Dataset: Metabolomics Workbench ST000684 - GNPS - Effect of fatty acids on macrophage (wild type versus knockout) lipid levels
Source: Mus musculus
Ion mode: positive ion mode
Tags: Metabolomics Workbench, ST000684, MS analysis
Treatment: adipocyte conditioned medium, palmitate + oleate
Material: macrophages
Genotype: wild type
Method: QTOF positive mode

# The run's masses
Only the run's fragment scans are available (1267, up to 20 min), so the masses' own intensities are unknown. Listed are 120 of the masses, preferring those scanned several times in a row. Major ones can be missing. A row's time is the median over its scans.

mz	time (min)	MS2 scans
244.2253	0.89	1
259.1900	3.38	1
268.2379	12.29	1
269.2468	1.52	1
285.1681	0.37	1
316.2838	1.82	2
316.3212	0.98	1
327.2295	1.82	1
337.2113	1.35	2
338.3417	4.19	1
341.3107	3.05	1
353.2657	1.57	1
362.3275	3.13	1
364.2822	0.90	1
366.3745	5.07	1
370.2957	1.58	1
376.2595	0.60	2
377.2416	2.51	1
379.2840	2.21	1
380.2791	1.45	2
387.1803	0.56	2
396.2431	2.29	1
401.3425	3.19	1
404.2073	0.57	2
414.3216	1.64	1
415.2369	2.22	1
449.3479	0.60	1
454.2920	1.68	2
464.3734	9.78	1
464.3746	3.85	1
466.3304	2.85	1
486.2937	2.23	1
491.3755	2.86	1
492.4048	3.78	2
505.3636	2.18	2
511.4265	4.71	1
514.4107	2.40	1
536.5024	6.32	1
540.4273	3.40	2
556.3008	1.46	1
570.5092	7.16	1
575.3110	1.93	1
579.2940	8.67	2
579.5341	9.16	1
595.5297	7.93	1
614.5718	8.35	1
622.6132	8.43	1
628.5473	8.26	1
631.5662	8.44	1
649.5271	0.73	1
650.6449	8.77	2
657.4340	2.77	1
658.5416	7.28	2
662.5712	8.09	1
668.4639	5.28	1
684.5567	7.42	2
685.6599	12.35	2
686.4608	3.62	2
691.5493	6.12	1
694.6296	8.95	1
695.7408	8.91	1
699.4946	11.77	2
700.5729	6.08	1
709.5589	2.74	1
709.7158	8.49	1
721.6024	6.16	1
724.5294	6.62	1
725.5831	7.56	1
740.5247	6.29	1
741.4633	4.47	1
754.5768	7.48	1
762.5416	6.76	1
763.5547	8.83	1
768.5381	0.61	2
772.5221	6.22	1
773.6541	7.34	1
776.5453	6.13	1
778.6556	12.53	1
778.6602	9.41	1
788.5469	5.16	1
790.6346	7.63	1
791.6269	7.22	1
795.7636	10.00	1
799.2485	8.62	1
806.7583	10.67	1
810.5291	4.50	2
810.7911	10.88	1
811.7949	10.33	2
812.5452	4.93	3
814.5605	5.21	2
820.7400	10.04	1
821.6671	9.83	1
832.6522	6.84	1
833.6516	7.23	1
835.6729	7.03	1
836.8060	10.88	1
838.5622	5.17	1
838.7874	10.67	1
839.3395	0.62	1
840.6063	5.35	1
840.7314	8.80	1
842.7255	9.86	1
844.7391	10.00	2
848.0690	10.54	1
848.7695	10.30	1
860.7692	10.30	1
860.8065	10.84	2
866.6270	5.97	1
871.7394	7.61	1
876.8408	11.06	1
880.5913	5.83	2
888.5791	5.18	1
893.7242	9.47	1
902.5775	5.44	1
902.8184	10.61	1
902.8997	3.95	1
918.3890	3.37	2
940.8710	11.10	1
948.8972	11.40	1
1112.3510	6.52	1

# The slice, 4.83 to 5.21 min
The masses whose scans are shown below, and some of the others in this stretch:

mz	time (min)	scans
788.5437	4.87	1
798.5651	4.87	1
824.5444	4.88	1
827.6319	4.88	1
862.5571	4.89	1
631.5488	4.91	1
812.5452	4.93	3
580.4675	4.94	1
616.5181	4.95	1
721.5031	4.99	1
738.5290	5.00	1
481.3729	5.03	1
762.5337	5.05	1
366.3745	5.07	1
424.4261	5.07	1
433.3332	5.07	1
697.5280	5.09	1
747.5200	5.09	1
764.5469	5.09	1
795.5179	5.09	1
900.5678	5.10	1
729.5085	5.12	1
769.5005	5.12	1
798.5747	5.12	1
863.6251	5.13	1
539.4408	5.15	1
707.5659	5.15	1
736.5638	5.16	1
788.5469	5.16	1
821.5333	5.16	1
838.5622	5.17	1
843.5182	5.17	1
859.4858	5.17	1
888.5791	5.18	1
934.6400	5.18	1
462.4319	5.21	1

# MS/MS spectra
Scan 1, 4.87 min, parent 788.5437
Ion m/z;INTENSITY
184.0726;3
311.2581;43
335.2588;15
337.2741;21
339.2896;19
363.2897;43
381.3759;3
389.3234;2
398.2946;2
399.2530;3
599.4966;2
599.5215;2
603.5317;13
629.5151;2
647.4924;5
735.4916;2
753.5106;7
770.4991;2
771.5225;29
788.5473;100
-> C42H79NO10P+; most likely C42H75O10P as [M+NH4]+. No structure assigned. (p = 0.90).
Peak formulas, by exact mass:
788.5473 C42H79NO10P+ (precursor)
753.5106 C42H74O9P+
735.4916 C42H72O8P+
603.5317 C39H71O4+
599.5215 C36H71O6+
399.2530 C25H35O4+
363.2897 C23H39O3+
339.2896 C21H39O3+
337.2741 C21H37O3+
335.2588 C21H35O3+
311.2581 C19H35O3+
184.0726 C5H15NO4P+

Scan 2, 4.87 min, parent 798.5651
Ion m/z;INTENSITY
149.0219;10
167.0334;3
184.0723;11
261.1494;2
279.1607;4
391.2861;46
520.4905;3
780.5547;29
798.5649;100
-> C44H81NO9P+; most likely C44H80NO9P as [M+H]+. No structure assigned. (p = 0.83). Class: Glycerophospholipids. This scan alone may not settle the call.
Peak formulas, by exact mass:
798.5649 C44H81NO9P+ (precursor)
780.5547 C44H79NO8P+
520.4905 C37H62N+
261.1494 C16H21O3+
184.0723 C5H15NO4P+
167.0334 C8H7O4+

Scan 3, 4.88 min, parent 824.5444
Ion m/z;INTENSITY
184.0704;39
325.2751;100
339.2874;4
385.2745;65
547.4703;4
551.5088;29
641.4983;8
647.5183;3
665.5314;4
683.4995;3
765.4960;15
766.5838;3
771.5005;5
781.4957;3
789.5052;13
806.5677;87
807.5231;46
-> C45H79NO10P+; most likely C45H78NO10P as [M+H]+. No structure assigned. (p = 0.85). Class: Glycerophospholipids.
Peak formulas, by exact mass:
789.5052 C45H74O9P+
765.4960 C42H72NO9P+•
551.5088 C38H65NO+•
547.4703 C35H63O4+
385.2745 C25H37O3+
325.2751 C20H37O3+

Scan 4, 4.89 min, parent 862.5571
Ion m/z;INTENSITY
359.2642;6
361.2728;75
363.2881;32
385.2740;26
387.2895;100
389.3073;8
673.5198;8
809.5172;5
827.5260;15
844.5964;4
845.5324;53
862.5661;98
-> [M+NH4]+ of C48H77O10P. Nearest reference: BMP 42:9; the fit is partial.
Peak formulas, by exact mass:
862.5661 C48H81NO10P+ (precursor)
387.2895 C25H39O3+
361.2728 C23H37O3+

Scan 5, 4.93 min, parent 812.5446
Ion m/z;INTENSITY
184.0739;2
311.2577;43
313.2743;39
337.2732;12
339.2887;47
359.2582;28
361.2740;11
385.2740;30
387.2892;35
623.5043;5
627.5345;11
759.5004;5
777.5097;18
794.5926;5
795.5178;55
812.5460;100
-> C44H79NO10P+; most likely C44H75O10P as [M+NH4]+. No structure assigned. (p = 0.92).
Peak formulas, by exact mass:
812.5460 C44H79NO10P+ (precursor)
795.5178 C44H76O10P+
777.5097 C44H74O9P+
627.5345 C41H71O4+
387.2892 C25H39O3+
385.2740 C25H37O3+
361.2740 C23H37O3+
359.2582 C23H35O3+
339.2887 C21H39O3+
337.2732 C21H37O3+
313.2743 C19H37O3+
311.2577 C19H35O3+
184.0739 C5H15NO4P+

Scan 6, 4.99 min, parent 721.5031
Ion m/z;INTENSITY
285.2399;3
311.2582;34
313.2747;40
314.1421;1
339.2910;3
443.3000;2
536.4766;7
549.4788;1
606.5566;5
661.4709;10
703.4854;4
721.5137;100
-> C38H74O10P+; most likely C38H73O10P as [M+H]+. No structure assigned. (p = 0.93). Class: Glycerophospholipids.
Peak formulas, by exact mass:
703.4854 C38H72O9P+
339.2910 C21H39O3+
313.2747 C19H37O3+
311.2582 C19H35O3+

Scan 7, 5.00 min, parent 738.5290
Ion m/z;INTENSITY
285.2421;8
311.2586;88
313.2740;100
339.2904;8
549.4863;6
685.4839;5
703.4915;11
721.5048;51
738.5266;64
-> Comes out with scan 6, and the two masses fit one molecule, C38H73O10P, as [M+H]+ there and [M+NH4]+ here. The ion is then C38H77NO10P+.
Peak formulas, by exact mass:
738.5266 C38H77NO10P+ (precursor)
721.5048 C38H74O10P+
703.4915 C38H72O9P+
685.4839 C38H70O8P+
549.4863 C35H65O4+
339.2904 C21H39O3+
313.2740 C19H37O3+
311.2586 C19H35O3+
285.2421 C17H33O3+

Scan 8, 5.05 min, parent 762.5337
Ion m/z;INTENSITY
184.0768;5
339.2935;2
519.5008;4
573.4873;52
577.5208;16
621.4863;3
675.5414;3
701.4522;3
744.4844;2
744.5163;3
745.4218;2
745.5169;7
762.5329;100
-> C40H77NO10P+; most likely C40H73O10P as [M+NH4]+. No structure assigned. (p = 0.90).
Peak formulas, by exact mass:
762.5329 C40H77NO10P+ (precursor)
744.5163 C40H75NO9P+
621.4863 C34H70O7P+
577.5208 C37H69O4+
573.4873 C37H65O4+

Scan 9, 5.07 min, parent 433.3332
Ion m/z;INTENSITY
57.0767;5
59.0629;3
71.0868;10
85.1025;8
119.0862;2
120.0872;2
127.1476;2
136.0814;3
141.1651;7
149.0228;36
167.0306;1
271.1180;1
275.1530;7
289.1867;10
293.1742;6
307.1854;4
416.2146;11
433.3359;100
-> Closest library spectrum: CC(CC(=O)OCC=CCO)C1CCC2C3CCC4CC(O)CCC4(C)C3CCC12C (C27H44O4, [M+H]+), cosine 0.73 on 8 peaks; too weak to name it. No formula scored well. Fragments with one fitting formula: 127.1476 C9H19+.

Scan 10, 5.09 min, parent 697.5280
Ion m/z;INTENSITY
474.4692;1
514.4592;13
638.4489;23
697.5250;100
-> Lipid SM 32:1;O2 (C37H75N2O6P, [M+Na]+); chains and positions are not fixed. (p = 0.95).
Peak formulas, by exact mass:
697.5250 C37H75N2NaO6P+ (precursor)
638.4489 C34H66NNaO6P+

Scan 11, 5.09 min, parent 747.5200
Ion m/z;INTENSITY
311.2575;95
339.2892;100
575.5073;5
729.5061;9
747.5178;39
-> C40H76O10P+; most likely C40H75O10P as [M+H]+. No structure assigned. (p = 0.98).
Peak formulas, by exact mass:
747.5178 C40H76O10P+ (precursor)
729.5061 C40H74O9P+
339.2892 C21H39O3+
311.2575 C19H35O3+

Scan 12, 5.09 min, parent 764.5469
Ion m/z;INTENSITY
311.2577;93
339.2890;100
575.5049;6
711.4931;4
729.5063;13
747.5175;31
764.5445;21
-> Appears at about the same time as scan 11, and the two masses fit one molecule, C40H75O10P, as [M+H]+ there and [M+NH4]+ here. The ion is then C40H79NO10P+.
Peak formulas, by exact mass:
764.5445 C40H79NO10P+ (precursor)
747.5175 C40H76O10P+
729.5063 C40H74O9P+
575.5049 C37H67O4+
339.2890 C21H39O3+
311.2577 C19H35O3+

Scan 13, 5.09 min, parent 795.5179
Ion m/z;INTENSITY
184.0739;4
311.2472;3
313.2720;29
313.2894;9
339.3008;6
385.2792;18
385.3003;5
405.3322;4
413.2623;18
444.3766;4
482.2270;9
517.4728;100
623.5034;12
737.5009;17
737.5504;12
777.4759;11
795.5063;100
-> Ion formula probably C44H76O10P+.
Peak formulas, by exact mass:
313.2894 C23H37+
313.2720 C19H37O3+

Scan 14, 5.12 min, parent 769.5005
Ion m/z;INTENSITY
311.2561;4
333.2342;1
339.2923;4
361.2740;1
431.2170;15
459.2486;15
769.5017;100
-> Appears at about the same time as scan 11, and the two masses fit one molecule, C40H75O10P, as [M+H]+ there and [M+Na]+ here. The ion is then C40H75NaO10P+.
Peak formulas, by exact mass:
769.5017 C40H75NaO10P+ (precursor)
361.2740 C23H37O3+

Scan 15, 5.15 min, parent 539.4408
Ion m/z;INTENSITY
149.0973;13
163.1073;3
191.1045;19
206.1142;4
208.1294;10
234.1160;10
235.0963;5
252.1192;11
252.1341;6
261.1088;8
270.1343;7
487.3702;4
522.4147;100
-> Ion formula probably C31H59N2O5+. (p = 0.56).
Peak formulas, by exact mass:
522.4147 C31H56NO5+
270.1343 C13H20NO5+
235.0963 C13H15O4+

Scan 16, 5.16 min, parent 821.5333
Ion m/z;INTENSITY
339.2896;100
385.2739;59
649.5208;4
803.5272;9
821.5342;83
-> Ion formula probably C46H78O10P+.
Peak formulas, by exact mass:
821.5342 C46H78O10P+ (precursor)
385.2739 C25H37O3+
339.2896 C21H39O3+

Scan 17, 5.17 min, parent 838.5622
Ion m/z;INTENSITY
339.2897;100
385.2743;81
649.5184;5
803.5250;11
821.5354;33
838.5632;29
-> Ion formula probably C46H81NO10P+.
Peak formulas, by exact mass:
838.5632 C46H81NO10P+ (precursor)
821.5354 C46H78O10P+
803.5250 C46H76O9P+
385.2743 C25H37O3+
339.2897 C21H39O3+

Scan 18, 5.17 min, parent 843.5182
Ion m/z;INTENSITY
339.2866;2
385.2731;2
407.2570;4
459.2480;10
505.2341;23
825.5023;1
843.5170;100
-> C46H77NaO10P+; most likely C46H77O10P as [M+Na]+. No structure assigned. (p = 0.98)

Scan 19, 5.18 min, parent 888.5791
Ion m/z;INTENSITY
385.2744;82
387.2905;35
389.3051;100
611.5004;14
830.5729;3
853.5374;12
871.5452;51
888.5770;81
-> Ion formula probably C50H83NO10P+.
Peak formulas, by exact mass:
888.5770 C50H83NO10P+ (precursor)
871.5452 C50H80O10P+
853.5374 C50H78O9P+
389.3051 C25H41O3+
387.2905 C25H39O3+
385.2744 C25H37O3+

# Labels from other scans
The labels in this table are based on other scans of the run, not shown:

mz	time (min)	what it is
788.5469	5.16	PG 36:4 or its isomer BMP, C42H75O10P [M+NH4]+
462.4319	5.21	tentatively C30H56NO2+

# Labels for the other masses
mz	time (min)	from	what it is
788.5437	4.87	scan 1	probably C42H75O10P [M+NH4]+
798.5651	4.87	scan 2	probably C44H80NO9P [M+H]+
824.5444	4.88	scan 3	probably C45H78NO10P [M+H]+
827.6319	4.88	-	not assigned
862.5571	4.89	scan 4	tentatively BMP 42:9 or an isomer, C48H77O10P [M+NH4]+
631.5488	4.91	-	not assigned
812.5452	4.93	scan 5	probably C44H75O10P [M+NH4]+
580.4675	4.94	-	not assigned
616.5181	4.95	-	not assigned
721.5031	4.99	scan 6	probably C38H73O10P [M+H]+
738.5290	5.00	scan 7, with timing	probably [M+NH4]+ of the molecule that gives 721.5031 (C38H73O10P)
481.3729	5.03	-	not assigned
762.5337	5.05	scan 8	probably C40H73O10P [M+NH4]+
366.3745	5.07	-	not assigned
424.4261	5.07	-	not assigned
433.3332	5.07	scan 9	not assigned
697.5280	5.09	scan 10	SM 32:1;O2, C37H75N2O6P [M+Na]+
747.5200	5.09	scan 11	probably C40H75O10P [M+H]+
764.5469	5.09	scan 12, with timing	probably [M+NH4]+ of the molecule that gives 747.5200 (C40H75O10P)
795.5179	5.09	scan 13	tentatively C44H76O10P+
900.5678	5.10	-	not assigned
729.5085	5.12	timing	probably [M+H-H2O]+ of the molecule that gives 747.5200 (C40H75O10P)
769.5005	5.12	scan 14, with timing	probably [M+Na]+ of the molecule that gives 747.5200 (C40H75O10P)
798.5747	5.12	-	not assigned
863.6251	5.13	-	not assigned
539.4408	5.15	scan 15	tentatively C31H59N2O5+
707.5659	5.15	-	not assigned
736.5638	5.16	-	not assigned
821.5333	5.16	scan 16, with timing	probably [M+H]+ of the molecule that gives 843.5182 (C46H77O10P)
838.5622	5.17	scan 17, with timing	probably [M+NH4]+ of the molecule that gives 843.5182 (C46H77O10P)
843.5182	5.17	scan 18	probably C46H77O10P [M+Na]+
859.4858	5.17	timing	probably [M+K]+ of the molecule that gives 843.5182 (C46H77O10P)
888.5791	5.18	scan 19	tentatively C50H83NO10P+
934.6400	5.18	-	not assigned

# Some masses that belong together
- At 4.99 min, 2 masses probably come from one molecule, C38H73O10P: 721.5031 [M+H]+ and 738.5290 [M+NH4]+.
- At 5.09 min, 4 masses probably come from one molecule, C40H75O10P: 747.5200 [M+H]+, 769.5005 [M+Na]+, 764.5469 [M+NH4]+ and 729.5085 [M+H-H2O]+.
- At 5.17 min, 4 masses probably come from one molecule, C46H77O10P: 843.5182 [M+Na]+, 821.5333 [M+H]+, 838.5622 [M+NH4]+ and 859.4858 [M+K]+.